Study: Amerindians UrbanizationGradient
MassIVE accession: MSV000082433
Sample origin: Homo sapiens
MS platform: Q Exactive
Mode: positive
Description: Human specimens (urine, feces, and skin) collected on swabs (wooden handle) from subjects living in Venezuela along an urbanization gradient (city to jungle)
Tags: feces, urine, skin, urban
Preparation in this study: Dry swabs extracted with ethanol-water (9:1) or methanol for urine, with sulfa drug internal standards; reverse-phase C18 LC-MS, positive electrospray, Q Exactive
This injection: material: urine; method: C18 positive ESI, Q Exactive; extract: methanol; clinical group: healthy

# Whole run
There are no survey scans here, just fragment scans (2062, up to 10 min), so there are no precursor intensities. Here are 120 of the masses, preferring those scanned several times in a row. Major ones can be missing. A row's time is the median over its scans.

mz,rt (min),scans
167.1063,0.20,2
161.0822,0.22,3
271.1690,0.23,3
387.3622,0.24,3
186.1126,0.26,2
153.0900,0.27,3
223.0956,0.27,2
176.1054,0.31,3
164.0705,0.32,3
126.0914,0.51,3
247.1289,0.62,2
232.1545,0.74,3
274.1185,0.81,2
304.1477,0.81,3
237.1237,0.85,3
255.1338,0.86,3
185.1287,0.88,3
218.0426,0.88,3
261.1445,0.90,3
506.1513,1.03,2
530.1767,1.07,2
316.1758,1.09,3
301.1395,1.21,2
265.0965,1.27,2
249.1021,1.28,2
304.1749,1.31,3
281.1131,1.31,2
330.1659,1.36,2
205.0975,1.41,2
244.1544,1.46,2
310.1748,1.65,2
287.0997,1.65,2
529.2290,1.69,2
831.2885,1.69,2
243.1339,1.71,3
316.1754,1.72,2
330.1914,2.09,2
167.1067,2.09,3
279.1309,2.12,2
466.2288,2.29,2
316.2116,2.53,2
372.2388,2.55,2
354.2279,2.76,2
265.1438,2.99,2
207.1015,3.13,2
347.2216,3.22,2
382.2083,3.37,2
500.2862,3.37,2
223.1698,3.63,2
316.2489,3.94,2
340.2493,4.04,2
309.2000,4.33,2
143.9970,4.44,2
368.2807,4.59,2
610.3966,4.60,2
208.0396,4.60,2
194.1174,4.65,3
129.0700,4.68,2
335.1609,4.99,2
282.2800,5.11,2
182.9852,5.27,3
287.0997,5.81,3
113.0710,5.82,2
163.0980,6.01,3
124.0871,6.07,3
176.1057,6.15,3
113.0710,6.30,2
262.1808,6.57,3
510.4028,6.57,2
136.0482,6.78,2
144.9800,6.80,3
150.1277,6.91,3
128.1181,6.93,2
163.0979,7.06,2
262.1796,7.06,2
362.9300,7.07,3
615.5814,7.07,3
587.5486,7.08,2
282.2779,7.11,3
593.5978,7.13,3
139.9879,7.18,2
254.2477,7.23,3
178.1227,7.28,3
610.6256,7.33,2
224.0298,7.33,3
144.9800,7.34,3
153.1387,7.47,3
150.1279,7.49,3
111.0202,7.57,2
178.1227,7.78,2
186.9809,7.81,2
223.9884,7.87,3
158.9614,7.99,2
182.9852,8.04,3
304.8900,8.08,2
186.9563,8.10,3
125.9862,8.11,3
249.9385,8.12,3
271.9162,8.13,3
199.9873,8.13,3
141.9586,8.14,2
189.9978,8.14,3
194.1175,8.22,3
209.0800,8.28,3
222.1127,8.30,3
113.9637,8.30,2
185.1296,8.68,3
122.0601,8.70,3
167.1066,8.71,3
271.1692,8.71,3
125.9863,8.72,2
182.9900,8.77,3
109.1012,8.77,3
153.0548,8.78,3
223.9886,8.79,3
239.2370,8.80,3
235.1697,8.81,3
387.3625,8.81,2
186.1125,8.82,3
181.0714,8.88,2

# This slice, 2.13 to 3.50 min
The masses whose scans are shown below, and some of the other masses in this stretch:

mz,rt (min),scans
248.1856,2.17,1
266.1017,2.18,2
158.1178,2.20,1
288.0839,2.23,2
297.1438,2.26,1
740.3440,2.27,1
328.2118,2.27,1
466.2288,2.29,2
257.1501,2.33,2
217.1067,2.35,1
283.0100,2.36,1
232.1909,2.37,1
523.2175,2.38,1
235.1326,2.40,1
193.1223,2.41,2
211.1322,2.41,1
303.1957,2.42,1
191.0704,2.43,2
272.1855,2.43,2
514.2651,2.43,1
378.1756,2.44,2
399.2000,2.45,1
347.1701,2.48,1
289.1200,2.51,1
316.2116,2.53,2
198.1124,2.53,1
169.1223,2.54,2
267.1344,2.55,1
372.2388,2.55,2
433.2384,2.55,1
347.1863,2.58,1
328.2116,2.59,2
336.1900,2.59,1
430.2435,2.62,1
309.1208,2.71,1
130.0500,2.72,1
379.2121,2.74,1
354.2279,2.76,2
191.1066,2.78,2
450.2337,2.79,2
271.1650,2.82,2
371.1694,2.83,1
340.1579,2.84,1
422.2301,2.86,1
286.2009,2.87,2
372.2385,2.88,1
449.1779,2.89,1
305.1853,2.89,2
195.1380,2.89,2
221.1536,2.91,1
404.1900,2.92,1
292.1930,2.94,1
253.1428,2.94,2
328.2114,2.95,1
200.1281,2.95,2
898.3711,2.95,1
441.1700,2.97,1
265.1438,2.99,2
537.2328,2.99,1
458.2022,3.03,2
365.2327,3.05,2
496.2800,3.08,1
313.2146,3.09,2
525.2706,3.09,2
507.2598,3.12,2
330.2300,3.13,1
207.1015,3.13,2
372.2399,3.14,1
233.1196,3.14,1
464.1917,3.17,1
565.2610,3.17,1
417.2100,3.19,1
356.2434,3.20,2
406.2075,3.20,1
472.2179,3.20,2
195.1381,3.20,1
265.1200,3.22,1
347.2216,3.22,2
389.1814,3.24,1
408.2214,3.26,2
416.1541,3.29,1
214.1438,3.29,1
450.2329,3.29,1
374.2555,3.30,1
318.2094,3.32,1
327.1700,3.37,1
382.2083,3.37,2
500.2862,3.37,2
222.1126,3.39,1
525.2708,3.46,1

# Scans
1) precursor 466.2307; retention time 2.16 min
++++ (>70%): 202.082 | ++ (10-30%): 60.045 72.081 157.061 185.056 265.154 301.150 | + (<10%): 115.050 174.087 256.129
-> Likely formula C21H31N5O7 ([M+H]+, ion C21H32N5O7+).
Peak formulas, by exact mass: 60.045 C2H6NO+; 72.081 C4H10N+; 115.050 C4H7N2O2+; 157.061 C6H9N2O3+; 174.087 C6H12N3O3+; 185.056 C7H9N2O4+; 202.082 C7H12N3O4+; 256.129 C11H18N3O4+; 265.154 C14H21N2O3+; 301.150 C12H21N4O5+
Structure candidates for C21H31N5O7 [M+H]+, most likely first: 0.22 CC(C)C(NC(=O)C(CC(N)=O)NC(=O)C(N)CO)C(=O)NC(Cc1ccccc1)C(=O)O (in silico); 0.78 not listed

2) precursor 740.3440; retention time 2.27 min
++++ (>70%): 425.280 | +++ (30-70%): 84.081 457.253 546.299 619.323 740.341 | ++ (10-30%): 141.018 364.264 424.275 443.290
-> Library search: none. No confident formula. Small ions: 84.081 C5H10N+.

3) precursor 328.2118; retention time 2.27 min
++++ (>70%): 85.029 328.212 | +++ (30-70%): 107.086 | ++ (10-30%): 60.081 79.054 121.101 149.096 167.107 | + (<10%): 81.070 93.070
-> Lipid: CAR 10:2;O (C17H29NO5, [M+H]+).
Peak formulas, by exact mass: 60.081 C3H10N+; 79.054 C6H7+; 81.070 C6H9+; 85.029 C4H5O2+; 93.070 C7H9+; 107.086 C8H11+; 121.101 C9H13+; 149.096 C10H13O+; 167.107 C10H15O2+; 328.212 C17H30NO5+ (precursor)

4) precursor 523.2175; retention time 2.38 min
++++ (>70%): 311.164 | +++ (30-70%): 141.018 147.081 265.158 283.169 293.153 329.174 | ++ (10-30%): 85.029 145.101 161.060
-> Likely formula C26H34O11 ([M+H]+, ion C26H35O11+).
Peak formulas, by exact mass: 85.029 C4H5O2+; 141.018 C6H5O4+; 145.101 C11H13+; 147.081 C10H11O+; 161.060 C10H9O2+; 265.158 C19H21O+; 283.169 C19H23O2+; 293.153 C20H21O2+; 311.164 C20H23O3+; 329.174 C20H25O4+

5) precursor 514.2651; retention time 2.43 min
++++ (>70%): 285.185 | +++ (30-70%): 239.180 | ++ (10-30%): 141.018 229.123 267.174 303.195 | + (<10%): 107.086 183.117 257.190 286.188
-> Likely formula C25H36O10 ([M+NH4]+, ion C25H40NO10+).
Peak formulas, by exact mass: 107.086 C8H11+; 141.018 C6H5O4+; 183.117 C14H15+; 229.123 C15H17O2+; 239.180 C18H23+; 257.190 C18H25O+; 267.174 C19H23O+; 285.185 C19H25O2+; 303.195 C19H27O3+

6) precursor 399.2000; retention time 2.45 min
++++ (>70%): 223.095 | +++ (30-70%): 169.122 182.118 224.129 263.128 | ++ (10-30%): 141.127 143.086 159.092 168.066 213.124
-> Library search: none. No confident formula. Small ions: 159.092 C10H11N2+, 143.086 C11H11+.

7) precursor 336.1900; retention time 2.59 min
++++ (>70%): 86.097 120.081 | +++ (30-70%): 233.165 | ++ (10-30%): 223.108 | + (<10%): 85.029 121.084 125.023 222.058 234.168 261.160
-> [M+H]+ of C17H25N3O4; a weak lead is Leu-Phe-Gly, CC(C)CC(N)C(=O)NC(Cc1ccccc1)C(=O)NCC(=O)O or something close to it.
Peak formulas, by exact mass: 85.029 C4H5O2+; 86.097 C5H12N+; 120.081 C8H10N+; 223.108 C11H15N2O3+; 233.165 C14H21N2O+; 261.160 C15H21N2O2+ (C2H5NO2 lost)
Structure candidates for C17H25N3O4 [M+H]+, most likely first: 0.38 Leu-Phe-Gly, CC(C)CC(N)C(=O)NC(Cc1ccccc1)C(=O)NCC(=O)O; 0.07 Ile-Phe-Gly, CCC(C)C(N)C(=O)NC(Cc1ccccc1)C(=O)NCC(=O)O; 0.55 not listed

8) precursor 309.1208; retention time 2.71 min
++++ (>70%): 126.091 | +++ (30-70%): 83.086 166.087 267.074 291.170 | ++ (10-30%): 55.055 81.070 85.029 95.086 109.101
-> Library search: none. No confident formula. Mass differences fit C3H6 to 267.074. Small ions: 109.101 C8H13+, 95.086 C7H11+, 85.029 C4H5O2+, 83.086 C6H11+, 81.070 C6H9+, 55.055 C4H7+.

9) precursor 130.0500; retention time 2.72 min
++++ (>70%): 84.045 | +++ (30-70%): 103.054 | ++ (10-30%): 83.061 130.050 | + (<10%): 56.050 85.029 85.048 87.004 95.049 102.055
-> Likely formula C5H7NO3 ([M+H]+, ion C5H8NO3+).
Peak formulas, by exact mass: 84.045 C4H6NO+ (CH2O2 lost); 130.050 C5H8NO3+ (precursor)
Structure candidates for C5H7NO3 [M+H]+, most likely first: 0.37 Pyroglutamic acid, O=C1CCC(C(=O)O)N1; 0.05 4-Oxoproline, O=C1CNC(C(=O)O)C1; 0.03 1-formylazetidine-2-carboxylic acid, O=CN1CCC1C(=O)O; 0.03 3,4-dihydro-2H-1,4-oxazine-3-carboxylic acid, O=C(O)C1COC=CN1; 0.52 not listed

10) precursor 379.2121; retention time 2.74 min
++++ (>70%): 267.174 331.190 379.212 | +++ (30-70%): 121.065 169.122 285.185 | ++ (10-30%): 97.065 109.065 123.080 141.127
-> [M+H]+ of C21H30O6; probably 18-hydroxycortisol, CC12CCC(=O)C=C1CCC1C2C(O)CC2(CO)C1CCC2(O)C(=O)CO or a near isomer.
Peak formulas, by exact mass: 97.065 C6H9O+; 109.065 C7H9O+; 121.065 C8H9O+; 123.080 C8H11O+; 141.127 C9H17O+; 169.122 C10H17O2+; 267.174 C19H23O+; 285.185 C19H25O2+ (C2H6O4 lost); 331.190 C20H27O4+ (CH4O2 lost); 379.212 C21H31O6+ (precursor)
Structure candidates for C21H30O6 [M+H]+, most likely first: 0.06 18-hydroxycortisol, CC12CCC(=O)C=C1CCC1C2C(O)CC2(CO)C1CCC2(O)C(=O)CO; 0.04 CC12CCC(=O)C=C1CCC1C2C(O)CC23COC(O)(CO)C2(O)CCC13; 0.90 not listed

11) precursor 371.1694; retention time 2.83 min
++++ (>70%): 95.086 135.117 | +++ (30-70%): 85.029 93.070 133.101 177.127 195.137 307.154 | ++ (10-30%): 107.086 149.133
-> Likely formula C16H28O8 ([M+Na]+, ion C16H28NaO8+). This scan alone may not settle the call.
Peak formulas, by exact mass: 85.029 C4H5O2+; 93.070 C7H9+; 95.086 C7H11+; 107.086 C8H11+; 133.101 C10H13+; 135.117 C10H15+; 149.133 C11H17+; 177.127 C12H17O+; 195.137 C12H19O2+; 307.154 C15H24NaO5+ (CH2O2 + H2O lost)

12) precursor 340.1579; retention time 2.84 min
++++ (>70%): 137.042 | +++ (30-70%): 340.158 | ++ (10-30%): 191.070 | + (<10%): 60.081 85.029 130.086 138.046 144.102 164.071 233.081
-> Likely formula C17H26NO4S ([M]+, ion C17H26NO4S+).
Peak formulas, by exact mass: 60.081 C3H10N+; 85.029 C4H5O2+; 137.042 C8H9S+; 191.070 C11H11O3+; 233.081 C13H13O4+; 340.158 C17H26NO4S+ (precursor)
Structure candidates for C17H26NO4S [M]+, most likely first: 0.16 CSC(CC(=O)OC(CC(=O)O)C[N+](C)(C)C)c1ccccc1 (in silico); 0.84 not listed

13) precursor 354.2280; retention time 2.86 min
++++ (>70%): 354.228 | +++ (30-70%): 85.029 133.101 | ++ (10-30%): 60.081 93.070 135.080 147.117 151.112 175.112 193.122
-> Fragments are those of a acylcarnitine. Mass fits CAR 12:3;O, C19H31NO5, as [M+H]+.
Peak formulas, by exact mass: 60.081 C3H10N+; 85.029 C4H5O2+; 93.070 C7H9+; 133.101 C10H13+; 135.080 C9H11O+; 147.117 C11H15+; 151.112 C10H15O+; 175.112 C12H15O+; 193.122 C12H17O2+; 354.228 C19H32NO5+ (precursor)

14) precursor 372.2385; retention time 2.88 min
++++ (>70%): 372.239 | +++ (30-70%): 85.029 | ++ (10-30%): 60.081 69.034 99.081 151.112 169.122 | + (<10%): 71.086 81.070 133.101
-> [M+H]+ of CAR 12:2;O2, C19H33NO6 (rule-based lipid annotation).
Peak formulas, by exact mass: 60.081 C3H10N+; 69.034 C4H5O+; 71.086 C5H11+; 81.070 C6H9+; 85.029 C4H5O2+; 99.081 C6H11O+; 133.101 C10H13+; 151.112 C10H15O+; 169.122 C10H17O2+; 372.239 C19H34NO6+ (precursor)

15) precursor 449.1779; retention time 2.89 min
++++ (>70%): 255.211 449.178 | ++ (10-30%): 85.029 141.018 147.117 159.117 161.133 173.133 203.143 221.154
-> Best ion formula, uncertain: C21H30NaO9+.
Peak formulas, by exact mass: 85.029 C4H5O2+; 141.018 C6H5O4+; 147.117 C11H15+; 159.117 C12H15+; 161.133 C12H17+; 173.133 C13H17+; 203.143 C14H19O+; 221.154 C14H21O2+; 449.178 C21H30NaO9+ (precursor)

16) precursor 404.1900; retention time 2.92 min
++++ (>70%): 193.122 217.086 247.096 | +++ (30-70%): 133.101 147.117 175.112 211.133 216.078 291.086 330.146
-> Likely formula C18H26O9 ([M+NH4]+, ion C18H30NO9+). This scan alone may not settle the call.
Peak formulas, by exact mass: 133.101 C10H13+; 147.117 C11H15+; 175.112 C12H15O+; 193.122 C12H17O2+; 211.133 C12H19O3+; 216.078 C13H12O3+•; 217.086 C13H13O3+; 291.086 C15H15O6+

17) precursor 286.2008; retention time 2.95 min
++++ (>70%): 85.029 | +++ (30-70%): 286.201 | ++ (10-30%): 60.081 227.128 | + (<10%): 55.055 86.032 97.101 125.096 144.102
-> The ion is C15H28NO4+.
Peak formulas, by exact mass: 60.081 C3H10N+; 85.029 C4H5O2+; 97.101 C7H13+; 227.128 C12H19O4+ (C3H9N lost); 286.201 C15H28NO4+ (precursor)

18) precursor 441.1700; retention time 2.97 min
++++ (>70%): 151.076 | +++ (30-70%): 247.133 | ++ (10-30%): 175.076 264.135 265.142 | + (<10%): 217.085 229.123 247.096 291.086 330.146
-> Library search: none. No confident formula.

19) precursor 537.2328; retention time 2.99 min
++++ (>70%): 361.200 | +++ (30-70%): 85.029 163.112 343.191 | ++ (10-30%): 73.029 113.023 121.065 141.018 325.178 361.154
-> Best ion formula, uncertain: C27H37O11+.
Peak formulas, by exact mass: 73.029 C3H5O2+; 85.029 C4H5O2+; 113.023 C5H5O3+; 121.065 C8H9O+; 141.018 C6H5O4+; 163.112 C11H15O+; 325.178 C21H25O3+; 343.191 C21H27O4+; 361.200 C21H29O5+
Structure candidates for C27H36O11 [M+H]+, most likely first: 0.08 Aldosterone 18-glucuronide, CC12CCC(=O)C=C1CCC1C2C2CC3(C(OC4OC(C(=O)O)C(O)C(O)C4O)O2)C(C(=O)CO)CCC13; 0.05 CC12CCC(=O)C=C1CCC1C2C(=O)CC2(C)C1CCC2(O)C(=O)COC1OC(C(=O)O)C(O)C(O)C1O (in silico); 0.87 not listed

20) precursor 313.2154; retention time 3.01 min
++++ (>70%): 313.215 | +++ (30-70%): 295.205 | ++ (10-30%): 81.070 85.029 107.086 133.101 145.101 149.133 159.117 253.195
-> The ion is C21H29O2+. Possibly formed in the source.
Peak formulas, by exact mass: 81.070 C6H9+; 85.029 C4H5O2+; 107.086 C8H11+; 133.101 C10H13+; 145.101 C11H13+; 149.133 C11H17+; 159.117 C12H15+; 253.195 C19H25+ (C2H4O2 lost); 295.205 C21H27O+ (H2O lost); 313.215 C21H29O2+ (precursor)

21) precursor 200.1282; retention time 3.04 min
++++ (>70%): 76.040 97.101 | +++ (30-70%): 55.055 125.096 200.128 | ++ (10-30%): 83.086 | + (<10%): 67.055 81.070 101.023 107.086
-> Level 3: related to the [M+H-H2O]+ ion of 3-hydroxynonanoyl glycine, CCCCCCC(O)CC(=O)NCC(=O)O, with -CH2 (-14.0157 Da). Ion formula C10H18NO3+. The link is tentative.
Peak formulas, by exact mass: 55.055 C4H7+; 67.055 C5H7+; 76.040 C2H6NO2+; 81.070 C6H9+; 83.086 C6H11+; 97.101 C7H13+; 107.086 C8H11+ (C2H7NO3 lost); 125.096 C8H13O+ (C2H5NO2 lost); 200.128 C10H18NO3+ (precursor)

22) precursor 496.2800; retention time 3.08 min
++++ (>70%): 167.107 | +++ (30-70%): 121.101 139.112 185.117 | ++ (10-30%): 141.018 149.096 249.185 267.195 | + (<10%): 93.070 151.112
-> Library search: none. Candidate ion formulas, none certain: C28H38N3O5+, score 0.12; C26H43NO6P+, score 0.12. Small ions: 121.101 C9H13+, 93.070 C7H9+.

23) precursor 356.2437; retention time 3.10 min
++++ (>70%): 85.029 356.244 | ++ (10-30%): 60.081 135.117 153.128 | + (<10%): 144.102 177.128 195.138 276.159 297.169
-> Lipid: CAR 12:2;O (C19H33NO5, [M+H]+).
Peak formulas, by exact mass: 60.081 C3H10N+; 85.029 C4H5O2+; 135.117 C10H15+; 144.102 C7H14NO2+; 153.128 C10H17O+; 177.128 C12H17O+; 195.138 C12H19O2+; 276.159 C16H22NO3+; 297.169 C16H25O5+ (C3H9N lost); 356.244 C19H34NO5+ (precursor)

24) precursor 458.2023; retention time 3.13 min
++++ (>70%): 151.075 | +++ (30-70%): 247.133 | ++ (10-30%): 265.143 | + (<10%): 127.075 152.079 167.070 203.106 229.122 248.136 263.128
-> Likely formula C21H28O10 ([M+NH4]+, ion C21H32NO10+).
Peak formulas, by exact mass: 127.075 C7H11O2+; 151.075 C9H11O2+; 167.070 C9H11O3+; 229.122 C15H17O2+; 247.133 C15H19O3+; 265.143 C15H21O4+
Structure candidates for C21H28O10 [M+NH4]+, most likely first: 0.45 gamma-CEHC glucuronide, Cc1c(OC2OC(C(=O)O)C(O)C(O)C2O)cc2c(c1C)OC(C)(CCC(=O)O)CC2; 0.55 not listed

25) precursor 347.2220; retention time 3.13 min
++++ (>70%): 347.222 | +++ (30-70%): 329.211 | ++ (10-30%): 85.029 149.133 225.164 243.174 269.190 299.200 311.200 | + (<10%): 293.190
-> The ion is C21H31O4+.
Peak formulas, by exact mass: 85.029 C4H5O2+; 149.133 C11H17+; 225.164 C17H21+; 243.174 C17H23O+; 269.190 C19H25O+ (C2H6O3 lost); 293.190 C21H25O+ (3 H2O lost); 299.200 C20H27O2+ (CH4O2 lost); 311.200 C21H27O2+ (2 H2O lost); 329.211 C21H29O3+ (H2O lost); 347.222 C21H31O4+ (precursor)

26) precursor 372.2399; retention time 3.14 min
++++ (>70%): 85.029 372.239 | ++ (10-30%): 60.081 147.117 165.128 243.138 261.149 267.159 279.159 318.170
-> Lipid: CAR 12:2;O2 (C19H33NO6, [M+H]+).
Peak formulas, by exact mass: 60.081 C3H10N+; 85.029 C4H5O2+; 147.117 C11H15+; 165.128 C11H17O+; 243.138 C16H19O2+; 261.149 C16H21O3+; 267.159 C15H23O4+; 279.159 C16H23O4+; 372.239 C19H34NO6+ (precursor)

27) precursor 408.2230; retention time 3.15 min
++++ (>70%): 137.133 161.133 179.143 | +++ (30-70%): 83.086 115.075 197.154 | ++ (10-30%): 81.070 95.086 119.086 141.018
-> Likely formula C18H30O9 ([M+NH4]+, ion C18H34NO9+).
Peak formulas, by exact mass: 81.070 C6H9+; 83.086 C6H11+; 95.086 C7H11+; 115.075 C6H11O2+; 119.086 C9H11+; 137.133 C10H17+; 141.018 C6H5O4+; 161.133 C12H17+; 179.143 C12H19O+; 197.154 C12H21O2+

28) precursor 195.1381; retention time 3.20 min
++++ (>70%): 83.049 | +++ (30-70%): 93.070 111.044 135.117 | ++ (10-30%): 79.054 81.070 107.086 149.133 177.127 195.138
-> The ion is C12H19O2+.
Peak formulas, by exact mass: 79.054 C6H7+; 81.070 C6H9+; 83.049 C5H7O+; 93.070 C7H9+; 107.086 C8H11+ (C4H8O2 lost); 111.044 C6H7O2+ (C6H12 lost); 135.117 C10H15+ (C2H4O2 lost); 149.133 C11H17+ (CH2O2 lost); 177.127 C12H17O+ (H2O lost); 195.138 C12H19O2+ (precursor)

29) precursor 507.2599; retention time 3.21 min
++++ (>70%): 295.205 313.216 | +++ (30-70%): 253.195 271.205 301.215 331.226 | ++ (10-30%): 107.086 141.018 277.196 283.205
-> The ion is C27H39O9+.
Peak formulas, by exact mass: 107.086 C8H11+; 141.018 C6H5O4+; 253.195 C19H25+; 271.205 C19H27O+; 277.196 C21H25+; 283.205 C20H27O+; 295.205 C21H27O+; 301.215 C20H29O2+; 313.216 C21H29O2+; 331.226 C21H31O3+
Structure candidates, most likely first: 0.18 Cortolone-3-glucuronide, CC12CC(OC3OC(C(=O)O)C(O)C(O)C3O)CCC1CCC1C2C(=O)CC2(C)C1CCC2(O)C(O)CO as [M+H-2H2O]+; 0.11 CC12CCC(OC3OC(C(=O)O)C(O)C(O)C3O)CC1CCC1C2C(O)CC2(C)C1CCC2(O)C(=O)CO as [M+H-2H2O]+; 0.06 CC12CC(=O)C3C(CCC4CC(OC5OC(C(=O)O)C(O)C(O)C5O)CCC43C)C1CCC2C(=O)CO as [M+H-H2O]+; 0.04 CC12CC(=O)C3C(CCC4CC(O)CCC43C)C1CCC2C(=O)COC1OC(C(=O)O)C(O)C(O)C1O as [M+H-H2O]+; 0.61 not listed

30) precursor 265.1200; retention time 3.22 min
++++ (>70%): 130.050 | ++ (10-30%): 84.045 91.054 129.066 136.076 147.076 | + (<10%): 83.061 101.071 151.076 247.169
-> [M+H]+, C13H16N2O4, NC(=O)CCC(NC(=O)Cc1ccccc1)C(=O)O, Phenylacetylglutamine [level 2].
Peak formulas, by exact mass: 83.061 C4H7N2+; 84.045 C4H6NO+; 91.054 C7H7+ benzyl/tropylium; 101.071 C4H9N2O+; 129.066 C5H9N2O2+; 130.050 C5H8NO3+ from *C(CCC(N)=O)C(=O)O; 136.076 C8H10NO+ from *NC(=O)Cc1ccccc1; 147.076 C5H11N2O3+ from *NC(CCC(N)=O)C(=O)O

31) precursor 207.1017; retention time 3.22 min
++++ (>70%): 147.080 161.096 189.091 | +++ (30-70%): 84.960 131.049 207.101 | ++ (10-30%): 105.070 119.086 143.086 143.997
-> The ion is C12H15O3+. Possibly formed in the source.
Peak formulas, by exact mass: 105.070 C8H9+; 119.086 C9H11+ (C3H4O3 lost); 131.049 C9H7O+ (C3H8O2 lost); 143.086 C11H11+ (CH2O2 + H2O lost); 147.080 C10H11O+ (C2H4O2 lost); 161.096 C11H13O+ (CH2O2 lost); 189.091 C12H13O2+ (H2O lost); 207.101 C12H15O3+ (precursor)

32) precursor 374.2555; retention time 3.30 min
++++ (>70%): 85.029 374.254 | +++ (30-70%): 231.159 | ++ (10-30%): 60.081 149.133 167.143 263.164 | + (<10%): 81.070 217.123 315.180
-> acylcarnitine; CAR 12:1;O2; C19H35NO6; [M+H]+.
Peak formulas, by exact mass: 60.081 C3H10N+; 81.070 C6H9+; 85.029 C4H5O2+; 149.133 C11H17+; 167.143 C11H19O+; 231.159 C12H23O4+; 263.164 C16H23O3+; 315.180 C16H27O6+ (C3H9N lost); 374.254 C19H36NO6+ (precursor)

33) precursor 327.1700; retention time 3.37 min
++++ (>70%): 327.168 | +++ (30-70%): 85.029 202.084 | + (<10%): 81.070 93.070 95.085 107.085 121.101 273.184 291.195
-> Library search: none. No confident formula. Mass differences fit HCl to 291.195. Small ions: 121.101 C9H13+, 107.085 C8H11+, 95.085 C7H11+, 93.070 C7H9+, 85.029 C4H5O2+, 81.070 C6H9+.

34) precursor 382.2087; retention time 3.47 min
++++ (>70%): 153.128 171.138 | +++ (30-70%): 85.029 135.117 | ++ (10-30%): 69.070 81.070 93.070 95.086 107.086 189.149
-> Likely formula C16H28O9 ([M+NH4]+, ion C16H32NO9+).
Peak formulas, by exact mass: 69.070 C5H9+; 81.070 C6H9+; 85.029 C4H5O2+; 93.070 C7H9+; 95.086 C7H11+; 107.086 C8H11+; 135.117 C10H15+; 153.128 C10H17O+; 171.138 C10H19O2+; 189.149 C10H21O3+

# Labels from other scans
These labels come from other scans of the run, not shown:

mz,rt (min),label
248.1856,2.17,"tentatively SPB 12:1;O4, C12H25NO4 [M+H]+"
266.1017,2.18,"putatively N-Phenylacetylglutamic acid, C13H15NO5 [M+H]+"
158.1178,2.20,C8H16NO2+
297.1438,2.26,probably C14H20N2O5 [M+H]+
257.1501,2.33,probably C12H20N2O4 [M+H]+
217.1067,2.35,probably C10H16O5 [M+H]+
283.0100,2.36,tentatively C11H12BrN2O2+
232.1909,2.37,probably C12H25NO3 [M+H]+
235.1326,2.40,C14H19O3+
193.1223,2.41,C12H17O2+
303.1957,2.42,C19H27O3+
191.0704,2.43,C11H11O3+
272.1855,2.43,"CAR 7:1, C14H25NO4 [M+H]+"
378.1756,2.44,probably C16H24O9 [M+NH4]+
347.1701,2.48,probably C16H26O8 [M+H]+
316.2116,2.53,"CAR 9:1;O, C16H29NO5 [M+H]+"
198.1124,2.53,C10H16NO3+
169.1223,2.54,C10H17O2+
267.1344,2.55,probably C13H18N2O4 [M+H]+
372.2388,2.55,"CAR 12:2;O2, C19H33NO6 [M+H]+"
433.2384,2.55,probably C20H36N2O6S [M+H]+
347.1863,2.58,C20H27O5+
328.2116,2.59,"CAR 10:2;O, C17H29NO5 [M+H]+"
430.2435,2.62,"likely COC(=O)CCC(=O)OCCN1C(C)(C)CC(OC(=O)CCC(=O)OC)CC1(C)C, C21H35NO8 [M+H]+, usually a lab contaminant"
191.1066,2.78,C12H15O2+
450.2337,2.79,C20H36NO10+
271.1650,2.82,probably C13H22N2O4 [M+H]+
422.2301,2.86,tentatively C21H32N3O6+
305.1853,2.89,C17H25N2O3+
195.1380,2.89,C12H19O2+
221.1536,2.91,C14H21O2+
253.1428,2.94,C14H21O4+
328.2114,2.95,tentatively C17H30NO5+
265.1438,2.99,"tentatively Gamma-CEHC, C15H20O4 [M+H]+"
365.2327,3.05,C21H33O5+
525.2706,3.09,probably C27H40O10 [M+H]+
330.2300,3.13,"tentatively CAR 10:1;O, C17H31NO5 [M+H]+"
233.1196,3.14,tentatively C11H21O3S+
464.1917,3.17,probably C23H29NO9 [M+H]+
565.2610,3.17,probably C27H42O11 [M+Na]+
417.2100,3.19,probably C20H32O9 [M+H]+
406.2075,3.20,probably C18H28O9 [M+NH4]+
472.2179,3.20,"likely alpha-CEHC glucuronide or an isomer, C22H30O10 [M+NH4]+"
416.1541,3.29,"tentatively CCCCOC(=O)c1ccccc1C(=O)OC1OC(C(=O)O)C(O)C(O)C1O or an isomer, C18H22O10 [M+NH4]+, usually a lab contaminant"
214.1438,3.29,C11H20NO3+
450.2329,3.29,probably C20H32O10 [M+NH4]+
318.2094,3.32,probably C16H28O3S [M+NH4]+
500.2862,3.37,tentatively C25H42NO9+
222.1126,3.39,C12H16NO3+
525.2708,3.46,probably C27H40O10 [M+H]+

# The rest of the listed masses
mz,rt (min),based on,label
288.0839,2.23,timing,probably [M+Na]+ of the molecule that gives 266.1017 (putatively N-Phenylacetylglutamic acid)
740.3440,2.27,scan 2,unlabelled
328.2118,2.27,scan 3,"CAR 10:2;O, C17H29NO5 [M+H]+"
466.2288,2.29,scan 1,probably C21H31N5O7 [M+H]+
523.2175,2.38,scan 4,probably C26H34O11 [M+H]+
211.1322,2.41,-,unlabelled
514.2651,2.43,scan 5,probably C25H36O10 [M+NH4]+
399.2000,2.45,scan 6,unlabelled
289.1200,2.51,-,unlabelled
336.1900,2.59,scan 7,"tentatively Leu-Phe-Gly or an isomer, C17H25N3O4 [M+H]+"
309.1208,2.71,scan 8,unlabelled
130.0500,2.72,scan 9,probably C5H7NO3 [M+H]+
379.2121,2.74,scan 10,"likely 18-hydroxycortisol or an isomer, C21H30O6 [M+H]+"
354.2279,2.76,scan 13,"CAR 12:3;O, C19H31NO5 [M+H]+"
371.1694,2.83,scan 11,probably C16H28O8 [M+Na]+
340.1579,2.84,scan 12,probably C17H26NO4S [M]+
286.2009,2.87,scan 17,C15H28NO4+
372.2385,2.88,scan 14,"CAR 12:2;O2, C19H33NO6 [M+H]+"
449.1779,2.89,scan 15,tentatively C21H30NaO9+
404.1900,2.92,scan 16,probably C18H26O9 [M+NH4]+
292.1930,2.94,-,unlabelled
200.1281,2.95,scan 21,C10H18NO3+
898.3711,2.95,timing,probably [2M+NH4]+ of the molecule that gives 458.2022 (C21H28O10)
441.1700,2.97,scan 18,unlabelled
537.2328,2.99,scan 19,tentatively C27H37O11+
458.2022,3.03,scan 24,probably C21H28O10 [M+NH4]+
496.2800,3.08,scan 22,unlabelled
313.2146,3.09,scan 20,C21H29O2+
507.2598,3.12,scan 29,C27H39O9+
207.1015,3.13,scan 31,C12H15O3+
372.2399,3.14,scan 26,"CAR 12:2;O2, C19H33NO6 [M+H]+"
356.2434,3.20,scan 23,"CAR 12:2;O, C19H33NO5 [M+H]+"
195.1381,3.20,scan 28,C12H19O2+
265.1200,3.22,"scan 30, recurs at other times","putatively Phenylacetylglutamine, C13H16N2O4 [M+H]+ (perhaps background, or a peak's tail)"
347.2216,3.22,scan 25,C21H31O4+
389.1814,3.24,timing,probably [M+H]+ of the molecule that gives 406.2075 (C18H28O9)
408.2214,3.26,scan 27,probably C18H30O9 [M+NH4]+
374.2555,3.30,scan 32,"CAR 12:1;O2, C19H35NO6 [M+H]+"
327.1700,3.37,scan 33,unlabelled
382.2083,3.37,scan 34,probably C16H28O9 [M+NH4]+

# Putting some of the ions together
- At 2.18 min, 2 masses probably come from one molecule, putatively N-Phenylacetylglutamic acid (C13H15NO5): 266.1017 [M+H]+ and 288.0839 [M+Na]+.
- At 3.03 min, 2 masses probably come from one molecule, C21H28O10: 458.2022 [M+NH4]+ and 898.3711 [2M+NH4]+.
- At 3.20 min, 2 masses probably come from one molecule, C18H28O9: 406.2075 [M+NH4]+ and 389.1814 [M+H]+.